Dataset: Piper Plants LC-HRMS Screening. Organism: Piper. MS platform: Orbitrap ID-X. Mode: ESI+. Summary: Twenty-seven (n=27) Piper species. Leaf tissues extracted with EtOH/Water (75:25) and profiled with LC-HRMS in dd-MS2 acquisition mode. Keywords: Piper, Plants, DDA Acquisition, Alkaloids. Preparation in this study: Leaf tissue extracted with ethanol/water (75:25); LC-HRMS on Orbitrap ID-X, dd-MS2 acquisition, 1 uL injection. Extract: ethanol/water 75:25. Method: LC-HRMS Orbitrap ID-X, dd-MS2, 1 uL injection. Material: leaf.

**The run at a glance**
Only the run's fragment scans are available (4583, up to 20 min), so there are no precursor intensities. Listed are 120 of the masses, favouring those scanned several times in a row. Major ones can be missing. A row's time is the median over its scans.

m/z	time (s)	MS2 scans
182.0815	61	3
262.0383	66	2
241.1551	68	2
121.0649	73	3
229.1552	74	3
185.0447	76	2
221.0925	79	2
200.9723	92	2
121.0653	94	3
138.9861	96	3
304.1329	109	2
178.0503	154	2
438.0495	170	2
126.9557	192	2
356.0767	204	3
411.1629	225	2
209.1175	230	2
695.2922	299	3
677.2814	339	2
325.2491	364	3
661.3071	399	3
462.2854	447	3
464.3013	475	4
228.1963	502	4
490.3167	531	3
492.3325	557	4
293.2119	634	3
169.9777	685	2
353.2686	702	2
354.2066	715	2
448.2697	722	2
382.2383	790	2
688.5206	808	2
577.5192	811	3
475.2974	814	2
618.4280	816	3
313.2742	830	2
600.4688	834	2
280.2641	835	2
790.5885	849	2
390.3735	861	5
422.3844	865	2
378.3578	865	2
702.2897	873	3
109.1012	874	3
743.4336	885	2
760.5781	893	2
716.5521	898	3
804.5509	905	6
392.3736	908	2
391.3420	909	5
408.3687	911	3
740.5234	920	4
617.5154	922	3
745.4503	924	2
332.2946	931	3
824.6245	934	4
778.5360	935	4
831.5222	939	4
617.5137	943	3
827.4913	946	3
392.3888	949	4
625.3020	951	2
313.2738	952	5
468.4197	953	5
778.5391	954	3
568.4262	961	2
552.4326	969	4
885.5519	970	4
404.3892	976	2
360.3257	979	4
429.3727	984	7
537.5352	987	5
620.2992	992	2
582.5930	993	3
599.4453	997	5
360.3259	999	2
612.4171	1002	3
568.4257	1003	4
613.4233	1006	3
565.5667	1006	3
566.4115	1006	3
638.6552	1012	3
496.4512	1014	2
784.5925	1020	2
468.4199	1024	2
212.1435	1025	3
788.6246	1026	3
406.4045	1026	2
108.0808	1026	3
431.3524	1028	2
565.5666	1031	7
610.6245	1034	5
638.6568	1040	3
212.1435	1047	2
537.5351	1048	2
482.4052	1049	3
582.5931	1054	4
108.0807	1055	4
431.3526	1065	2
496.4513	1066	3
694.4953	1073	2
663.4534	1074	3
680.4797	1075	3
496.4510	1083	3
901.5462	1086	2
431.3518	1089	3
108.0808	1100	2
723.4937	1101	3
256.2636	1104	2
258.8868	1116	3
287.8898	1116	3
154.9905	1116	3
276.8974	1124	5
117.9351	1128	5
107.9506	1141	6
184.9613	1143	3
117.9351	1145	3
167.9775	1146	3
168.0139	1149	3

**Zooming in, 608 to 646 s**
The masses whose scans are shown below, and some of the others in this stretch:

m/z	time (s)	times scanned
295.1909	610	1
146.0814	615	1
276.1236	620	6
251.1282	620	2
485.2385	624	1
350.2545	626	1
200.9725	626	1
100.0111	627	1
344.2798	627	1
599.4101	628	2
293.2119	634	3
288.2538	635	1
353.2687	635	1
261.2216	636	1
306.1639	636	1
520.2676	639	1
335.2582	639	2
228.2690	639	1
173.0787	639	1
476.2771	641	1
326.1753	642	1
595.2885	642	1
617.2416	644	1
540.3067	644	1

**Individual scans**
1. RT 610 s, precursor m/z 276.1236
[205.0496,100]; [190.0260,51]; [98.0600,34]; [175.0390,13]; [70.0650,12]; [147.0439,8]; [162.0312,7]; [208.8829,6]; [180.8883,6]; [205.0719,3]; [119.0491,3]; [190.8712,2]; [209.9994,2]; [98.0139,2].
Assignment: C15H18NO4+; most likely C15H17NO4 as [M+H]+. No structure assigned.
Peak assignments:
- m/z 205.0496 C11H9O4+
- m/z 190.0260 C10H6O4+•
- m/z 175.0390 C10H7O3+
- m/z 147.0439 C9H7O2+
- m/z 98.0600 C5H8NO+
- m/z 70.0650 C4H8N+
Chance of each structure for C15H17NO4 [M+H]+:
- COc1cc2c(cc1C=CC(=O)N1CCCC1)OCO2, p=0.49
- COc1cc(C=CC(=O)N2CCCC2)cc2c1OCO2, p=0.05
- something else, p=0.46

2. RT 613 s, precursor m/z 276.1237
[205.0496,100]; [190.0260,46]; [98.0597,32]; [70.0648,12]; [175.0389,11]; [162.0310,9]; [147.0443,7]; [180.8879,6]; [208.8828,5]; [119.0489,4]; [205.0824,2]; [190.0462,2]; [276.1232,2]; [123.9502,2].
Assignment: C15H18NO4+; most likely C15H17NO4 as [M+H]+. No structure assigned.
Peak assignments:
- m/z 276.1232 precursor
- m/z 205.0496 C11H9O4+
- m/z 190.0260 C10H6O4+•
- m/z 175.0389 C10H7O3+
- m/z 147.0443 C9H7O2+
- m/z 119.0489 C8H7O+
- m/z 98.0597 C5H8NO+
- m/z 70.0648 C4H8N+
Chance of each structure for C15H17NO4 [M+H]+:
- COc1cc2c(cc1C=CC(=O)N1CCCC1)OCO2, p=0.49
- COc1cc(C=CC(=O)N2CCCC2)cc2c1OCO2, p=0.05
- something else, p=0.46

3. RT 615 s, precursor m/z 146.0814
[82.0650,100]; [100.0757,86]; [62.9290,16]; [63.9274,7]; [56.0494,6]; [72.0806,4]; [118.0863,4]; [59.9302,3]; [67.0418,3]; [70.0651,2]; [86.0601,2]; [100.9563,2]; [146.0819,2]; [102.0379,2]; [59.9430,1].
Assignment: C6H12NO3+; most likely C6H11NO3 as [M+H]+. No structure assigned. Class: Carboxylic acids and derivatives.
Peak assignments:
- m/z 146.0819 precursor
- m/z 100.0757 C5H10NO+
- m/z 82.0650 C5H8N+
- m/z 56.0494 C3H6N+
Chance of each structure for C6H11NO3 [M+H]+:
- CN1CC(O)CC1C(=O)O, p=0.37
- O=C(O)C1CCC(O)CN1, p=0.07
- (4-hydroxy-1-methylpyrrolidin-2-yl) formate, CN1CC(O)CC1OC=O, p=0.04
- something else, p=0.52

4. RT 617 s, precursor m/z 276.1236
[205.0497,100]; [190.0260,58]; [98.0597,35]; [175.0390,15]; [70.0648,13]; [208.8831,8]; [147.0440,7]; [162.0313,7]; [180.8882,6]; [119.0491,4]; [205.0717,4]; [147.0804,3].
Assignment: C15H18NO4+; most likely C15H17NO4 as [M+H]+. No structure assigned.
Peak assignments:
- m/z 205.0497 C11H9O4+
- m/z 190.0260 C10H6O4+•
- m/z 175.0390 C10H7O3+
- m/z 147.0440 C9H7O2+
- m/z 119.0491 C8H7O+
- m/z 98.0597 C5H8NO+
- m/z 70.0648 C4H8N+
Chance of each structure for C15H17NO4 [M+H]+:
- COc1cc2c(cc1C=CC(=O)N1CCCC1)OCO2, p=0.49
- COc1cc(C=CC(=O)N2CCCC2)cc2c1OCO2, p=0.05
- something else, p=0.46

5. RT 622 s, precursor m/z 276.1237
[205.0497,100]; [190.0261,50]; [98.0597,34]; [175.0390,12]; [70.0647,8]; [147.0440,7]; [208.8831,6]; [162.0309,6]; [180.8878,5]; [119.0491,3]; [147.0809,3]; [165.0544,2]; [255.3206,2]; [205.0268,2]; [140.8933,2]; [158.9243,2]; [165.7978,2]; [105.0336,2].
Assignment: C15H18NO4+; most likely C15H17NO4 as [M+H]+. No structure assigned.
Peak assignments:
- m/z 205.0497 C11H9O4+
- m/z 190.0261 C10H6O4+•
- m/z 175.0390 C10H7O3+
- m/z 147.0440 C9H7O2+
- m/z 98.0597 C5H8NO+
- m/z 70.0647 C4H8N+
Chance of each structure for C15H17NO4 [M+H]+:
- COc1cc2c(cc1C=CC(=O)N1CCCC1)OCO2, p=0.49
- COc1cc(C=CC(=O)N2CCCC2)cc2c1OCO2, p=0.05
- something else, p=0.46

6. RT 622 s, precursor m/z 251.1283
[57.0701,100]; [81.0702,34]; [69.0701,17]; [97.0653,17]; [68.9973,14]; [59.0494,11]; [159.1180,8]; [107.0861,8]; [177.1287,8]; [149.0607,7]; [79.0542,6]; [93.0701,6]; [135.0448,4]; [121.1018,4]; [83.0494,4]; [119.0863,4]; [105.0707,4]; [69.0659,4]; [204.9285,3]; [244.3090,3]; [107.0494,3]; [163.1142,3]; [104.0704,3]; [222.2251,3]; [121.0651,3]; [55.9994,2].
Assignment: C14H19O4+; most likely C14H18O4 as [M+H]+. No structure assigned.
Peak assignments:
- m/z 135.0448 C8H7O2+
- m/z 107.0861 C8H11+
- m/z 97.0653 C6H9O+
- m/z 93.0701 C7H9+
- m/z 81.0702 C6H9+
- m/z 79.0542 C6H7+
- m/z 69.0701 C5H9+
- m/z 68.9973 C3HO2+
- m/z 59.0494 C3H7O+
- m/z 57.0701 C4H9+
Chance of each structure for C14H18O4 [M+H]+:
- 3,6-ditert-butylfuro[3,2-b]furan-2,5-dione, CC(C)(C)C1=C2OC(=O)C(C(C)(C)C)=C2OC1=O, p=0.10
- 1,4-ditert-butylfuro[3,4-c]furan-3,6-dione, CC(C)(C)C1=C2C(=O)OC(C(C)(C)C)=C2C(=O)O1, p=0.07
- C=CC1(C)COC(=O)C12OC(C(C)CC)=CC2=O, p=0.06
- something else, p=0.77

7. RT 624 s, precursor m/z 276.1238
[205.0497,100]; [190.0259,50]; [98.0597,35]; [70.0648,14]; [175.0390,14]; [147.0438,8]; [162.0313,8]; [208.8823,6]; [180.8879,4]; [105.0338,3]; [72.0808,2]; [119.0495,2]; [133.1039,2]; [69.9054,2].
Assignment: C15H18NO4+; most likely C15H17NO4 as [M+H]+. No structure assigned.
Peak assignments:
- m/z 205.0497 C11H9O4+
- m/z 190.0259 C10H6O4+•
- m/z 175.0390 C10H7O3+
- m/z 147.0438 C9H7O2+
- m/z 98.0597 C5H8NO+
- m/z 70.0648 C4H8N+
Chance of each structure for C15H17NO4 [M+H]+:
- COc1cc2c(cc1C=CC(=O)N1CCCC1)OCO2, p=0.49
- COc1cc(C=CC(=O)N2CCCC2)cc2c1OCO2, p=0.05
- something else, p=0.46

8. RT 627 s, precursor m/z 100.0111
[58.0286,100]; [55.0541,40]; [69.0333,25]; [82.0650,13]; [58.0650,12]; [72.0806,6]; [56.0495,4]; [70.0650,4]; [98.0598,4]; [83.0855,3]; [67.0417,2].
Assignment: No confident match or formula.

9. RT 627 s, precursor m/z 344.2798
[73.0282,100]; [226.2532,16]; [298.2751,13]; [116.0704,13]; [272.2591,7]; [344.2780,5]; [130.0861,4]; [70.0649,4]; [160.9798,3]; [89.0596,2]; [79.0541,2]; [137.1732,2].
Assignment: Tentative composition C19H38NO4+.
Peak assignments:
- m/z 344.2780 precursor
- m/z 272.2591 C16H34NO2+
- m/z 226.2532 C15H32N+
- m/z 130.0861 C6H12NO2+
- m/z 116.0704 C5H10NO2+
- m/z 73.0282 C3H5O2+

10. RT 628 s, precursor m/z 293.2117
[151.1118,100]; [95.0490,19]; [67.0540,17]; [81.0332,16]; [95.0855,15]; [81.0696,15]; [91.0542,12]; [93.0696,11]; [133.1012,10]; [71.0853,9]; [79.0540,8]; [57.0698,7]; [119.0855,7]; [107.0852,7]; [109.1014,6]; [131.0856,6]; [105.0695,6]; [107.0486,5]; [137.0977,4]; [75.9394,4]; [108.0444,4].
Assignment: Composition C18H29O3+; not identified further.
Peak assignments:
- m/z 151.1118 C10H15O+
- m/z 133.1012 C10H13+
- m/z 131.0856 C10H11+
- m/z 119.0855 C9H11+
- m/z 109.1014 C8H13+
- m/z 107.0852 C8H11+
- m/z 107.0486 C7H7O+
- m/z 105.0695 C8H9+
- m/z 95.0855 C7H11+
- m/z 95.0490 C6H7O+
- m/z 93.0696 C7H9+
- m/z 91.0542 C7H7+
- m/z 81.0696 C6H9+
- m/z 81.0332 C5H5O+
- m/z 79.0540 C6H7+
- m/z 71.0853 C5H11+
- m/z 67.0540 C5H7+
- m/z 57.0698 C4H9+

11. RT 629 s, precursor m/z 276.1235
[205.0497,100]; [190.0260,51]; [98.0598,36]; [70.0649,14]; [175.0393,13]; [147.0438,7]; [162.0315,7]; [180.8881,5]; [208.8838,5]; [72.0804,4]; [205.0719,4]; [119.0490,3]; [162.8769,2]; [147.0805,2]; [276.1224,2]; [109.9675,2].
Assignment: C15H18NO4+; most likely C15H17NO4 as [M+H]+. No structure assigned.
Peak assignments:
- m/z 276.1224 precursor
- m/z 205.0497 C11H9O4+
- m/z 190.0260 C10H6O4+•
- m/z 175.0393 C10H7O3+
- m/z 147.0438 C9H7O2+
- m/z 98.0598 C5H8NO+
- m/z 72.0804 C4H10N+
- m/z 70.0649 C4H8N+
Chance of each structure for C15H17NO4 [M+H]+:
- COc1cc2c(cc1C=CC(=O)N1CCCC1)OCO2, p=0.49
- COc1cc(C=CC(=O)N2CCCC2)cc2c1OCO2, p=0.05
- something else, p=0.46

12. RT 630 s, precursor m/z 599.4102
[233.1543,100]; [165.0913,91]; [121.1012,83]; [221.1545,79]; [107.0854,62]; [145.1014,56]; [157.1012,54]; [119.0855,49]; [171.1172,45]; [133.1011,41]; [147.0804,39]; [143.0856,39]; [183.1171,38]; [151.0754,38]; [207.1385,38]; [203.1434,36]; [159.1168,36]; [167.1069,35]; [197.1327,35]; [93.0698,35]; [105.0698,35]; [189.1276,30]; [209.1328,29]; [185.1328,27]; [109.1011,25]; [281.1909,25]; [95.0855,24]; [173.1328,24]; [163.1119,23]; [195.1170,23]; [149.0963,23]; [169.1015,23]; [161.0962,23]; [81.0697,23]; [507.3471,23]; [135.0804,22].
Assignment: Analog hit: Antheraxanthin | CC(C=CC=C(C)C=CC1=C(C)CC(O)CC1(C)C)=CC=CC=C(C)C=CC=C(C)C=CC12OC1(C)CC(O)CC2(C)C | [M+H]+ | delta +13.9793 | +O -H2. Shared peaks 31, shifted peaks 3. So [M+H]+ of C40H54O4. Treat the relationship as a lead only.
Peak assignments:
- m/z 209.1328 C16H17+
- m/z 203.1434 C14H19O+
- m/z 197.1327 C15H17+
- m/z 195.1170 C15H15+
- m/z 189.1276 C13H17O+
- m/z 185.1328 C14H17+
- m/z 183.1171 C14H15+
- m/z 173.1328 C13H17+
- m/z 171.1172 C13H15+
- m/z 169.1015 C13H13+
- m/z 165.0913 C10H13O2+
- m/z 163.1119 C11H15O+
- m/z 161.0962 C11H13O+
- m/z 159.1168 C12H15+
- m/z 157.1012 C12H13+
- m/z 149.0963 C10H13O+
- m/z 147.0804 C10H11O+
- m/z 145.1014 C11H13+
- m/z 143.0856 C11H11+
- m/z 135.0804 C9H11O+
- m/z 133.1011 C10H13+
- m/z 121.1012 C9H13+
- m/z 119.0855 C9H11+
- m/z 109.1011 C8H13+
- m/z 107.0854 C8H11+
- m/z 105.0698 C8H9+
- m/z 95.0855 C7H11+
- m/z 93.0698 C7H9+

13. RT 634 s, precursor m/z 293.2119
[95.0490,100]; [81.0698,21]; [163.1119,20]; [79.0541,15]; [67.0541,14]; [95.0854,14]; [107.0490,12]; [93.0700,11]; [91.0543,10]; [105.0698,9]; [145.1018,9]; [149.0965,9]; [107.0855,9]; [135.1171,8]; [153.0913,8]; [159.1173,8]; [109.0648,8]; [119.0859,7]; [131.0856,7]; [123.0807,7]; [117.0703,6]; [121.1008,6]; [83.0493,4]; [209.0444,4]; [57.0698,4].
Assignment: Composition C18H29O3+; not identified further.
Peak assignments:
- m/z 163.1119 C11H15O+
- m/z 159.1173 C12H15+
- m/z 153.0913 C9H13O2+
- m/z 149.0965 C10H13O+
- m/z 145.1018 C11H13+
- m/z 135.1171 C10H15+
- m/z 131.0856 C10H11+
- m/z 123.0807 C8H11O+
- m/z 121.1008 C9H13+
- m/z 119.0859 C9H11+
- m/z 117.0703 C9H9+
- m/z 109.0648 C7H9O+
- m/z 107.0855 C8H11+
- m/z 107.0490 C7H7O+
- m/z 105.0698 C8H9+
- m/z 95.0854 C7H11+
- m/z 95.0490 C6H7O+
- m/z 93.0700 C7H9+
- m/z 91.0543 C7H7+
- m/z 83.0493 C5H7O+
- m/z 81.0698 C6H9+
- m/z 79.0541 C6H7+
- m/z 67.0541 C5H7+
- m/z 57.0698 C4H9+

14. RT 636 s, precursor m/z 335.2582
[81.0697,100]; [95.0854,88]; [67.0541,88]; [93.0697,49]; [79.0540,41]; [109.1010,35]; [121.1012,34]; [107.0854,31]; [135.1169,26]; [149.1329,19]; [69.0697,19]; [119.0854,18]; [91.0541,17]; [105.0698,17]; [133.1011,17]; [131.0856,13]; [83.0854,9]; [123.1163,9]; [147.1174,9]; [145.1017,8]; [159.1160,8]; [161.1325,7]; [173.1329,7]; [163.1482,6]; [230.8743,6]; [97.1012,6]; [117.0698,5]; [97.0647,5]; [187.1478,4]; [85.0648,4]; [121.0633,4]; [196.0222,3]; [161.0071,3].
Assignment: Composition C21H35O3+; not identified further.
Peak assignments:
- m/z 187.1478 C14H19+
- m/z 173.1329 C13H17+
- m/z 163.1482 C12H19+
- m/z 161.1325 C12H17+
- m/z 159.1160 C12H15+
- m/z 149.1329 C11H17+
- m/z 147.1174 C11H15+
- m/z 145.1017 C11H13+
- m/z 135.1169 C10H15+
- m/z 133.1011 C10H13+
- m/z 131.0856 C10H11+
- m/z 123.1163 C9H15+
- m/z 121.1012 C9H13+
- m/z 119.0854 C9H11+
- m/z 117.0698 C9H9+
- m/z 109.1010 C8H13+
- m/z 107.0854 C8H11+
- m/z 105.0698 C8H9+
- m/z 97.1012 C7H13+
- m/z 97.0647 C6H9O+
- m/z 95.0854 C7H11+
- m/z 93.0697 C7H9+
- m/z 91.0541 C7H7+
- m/z 83.0854 C6H11+
- m/z 81.0697 C6H9+
- m/z 79.0540 C6H7+
- m/z 69.0697 C5H9+
- m/z 67.0541 C5H7+

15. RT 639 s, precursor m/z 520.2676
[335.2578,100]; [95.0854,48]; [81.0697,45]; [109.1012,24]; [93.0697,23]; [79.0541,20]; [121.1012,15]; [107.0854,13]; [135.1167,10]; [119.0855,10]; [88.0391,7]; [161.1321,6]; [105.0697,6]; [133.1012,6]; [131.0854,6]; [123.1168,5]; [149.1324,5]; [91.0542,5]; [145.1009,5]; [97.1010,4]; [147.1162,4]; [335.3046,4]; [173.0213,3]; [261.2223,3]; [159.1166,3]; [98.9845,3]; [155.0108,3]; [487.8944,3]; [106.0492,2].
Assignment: Composition C24H43NO9P+; not identified further. Class: Glycerophospholipids.
Peak assignments:
- m/z 335.2578 C21H35O3+
- m/z 161.1321 C12H17+
- m/z 149.1324 C11H17+
- m/z 147.1162 C11H15+
- m/z 145.1009 C11H13+
- m/z 135.1167 C10H15+
- m/z 133.1012 C10H13+
- m/z 131.0854 C10H11+
- m/z 123.1168 C9H15+
- m/z 121.1012 C9H13+
- m/z 119.0855 C9H11+
- m/z 109.1012 C8H13+
- m/z 107.0854 C8H11+
- m/z 105.0697 C8H9+
- m/z 97.1010 C7H13+
- m/z 95.0854 C7H11+
- m/z 93.0697 C7H9+
- m/z 91.0542 C7H7+
- m/z 88.0391 C3H6NO2+
- m/z 81.0697 C6H9+
- m/z 79.0541 C6H7+

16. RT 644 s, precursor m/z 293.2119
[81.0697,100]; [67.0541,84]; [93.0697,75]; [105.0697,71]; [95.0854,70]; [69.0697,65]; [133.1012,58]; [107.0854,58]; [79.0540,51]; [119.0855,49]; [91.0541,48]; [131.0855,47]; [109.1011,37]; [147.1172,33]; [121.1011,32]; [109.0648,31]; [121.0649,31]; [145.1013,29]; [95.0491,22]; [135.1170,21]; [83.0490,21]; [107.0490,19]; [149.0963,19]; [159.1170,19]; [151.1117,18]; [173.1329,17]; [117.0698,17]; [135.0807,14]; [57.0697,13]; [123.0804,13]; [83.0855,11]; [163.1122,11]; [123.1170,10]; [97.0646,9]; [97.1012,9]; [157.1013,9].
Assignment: Composition C18H29O3+; not identified further.
Peak assignments:
- m/z 173.1329 C13H17+
- m/z 163.1122 C11H15O+
- m/z 159.1170 C12H15+
- m/z 157.1013 C12H13+
- m/z 151.1117 C10H15O+
- m/z 149.0963 C10H13O+
- m/z 147.1172 C11H15+
- m/z 145.1013 C11H13+
- m/z 135.1170 C10H15+
- m/z 135.0807 C9H11O+
- m/z 133.1012 C10H13+
- m/z 131.0855 C10H11+
- m/z 123.1170 C9H15+
- m/z 123.0804 C8H11O+
- m/z 121.1011 C9H13+
- m/z 121.0649 C8H9O+
- m/z 119.0855 C9H11+
- m/z 117.0698 C9H9+
- m/z 109.1011 C8H13+
- m/z 109.0648 C7H9O+
- m/z 107.0854 C8H11+
- m/z 107.0490 C7H7O+
- m/z 105.0697 C8H9+
- m/z 97.1012 C7H13+
- m/z 97.0646 C6H9O+
- m/z 95.0854 C7H11+
- m/z 95.0491 C6H7O+
- m/z 93.0697 C7H9+
- m/z 91.0541 C7H7+
- m/z 83.0855 C6H11+
- m/z 83.0490 C5H7O+
- m/z 81.0697 C6H9+
- m/z 79.0540 C6H7+
- m/z 69.0697 C5H9+
- m/z 67.0541 C5H7+
- m/z 57.0697 C4H9+

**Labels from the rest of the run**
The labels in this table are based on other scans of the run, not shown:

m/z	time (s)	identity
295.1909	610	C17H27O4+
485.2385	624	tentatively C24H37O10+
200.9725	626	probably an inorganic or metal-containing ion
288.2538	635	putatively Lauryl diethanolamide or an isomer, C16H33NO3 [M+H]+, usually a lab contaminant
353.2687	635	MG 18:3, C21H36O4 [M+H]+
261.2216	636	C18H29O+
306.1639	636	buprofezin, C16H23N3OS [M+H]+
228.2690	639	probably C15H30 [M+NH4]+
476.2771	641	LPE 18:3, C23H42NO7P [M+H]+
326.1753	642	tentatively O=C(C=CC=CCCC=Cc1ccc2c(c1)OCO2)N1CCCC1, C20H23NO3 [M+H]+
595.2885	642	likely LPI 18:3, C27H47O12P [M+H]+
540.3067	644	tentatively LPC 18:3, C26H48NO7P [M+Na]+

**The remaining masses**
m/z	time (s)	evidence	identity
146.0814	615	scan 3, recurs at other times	probably C6H11NO3 [M+H]+ (perhaps background, or a peak's tail)
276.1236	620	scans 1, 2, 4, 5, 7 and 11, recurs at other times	probably C15H17NO4 [M+H]+ (perhaps background, or a peak's tail)
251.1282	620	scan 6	probably C14H18O4 [M+H]+
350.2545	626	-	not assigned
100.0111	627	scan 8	not assigned
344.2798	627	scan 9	tentatively C19H38NO4+
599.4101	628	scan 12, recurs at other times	probably C40H54O4 [M+H]+ (perhaps background, or a peak's tail)
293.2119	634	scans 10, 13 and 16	C18H29O3+
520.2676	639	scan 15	C24H43NO9P+
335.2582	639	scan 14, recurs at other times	C21H35O3+ (perhaps background, or a peak's tail)
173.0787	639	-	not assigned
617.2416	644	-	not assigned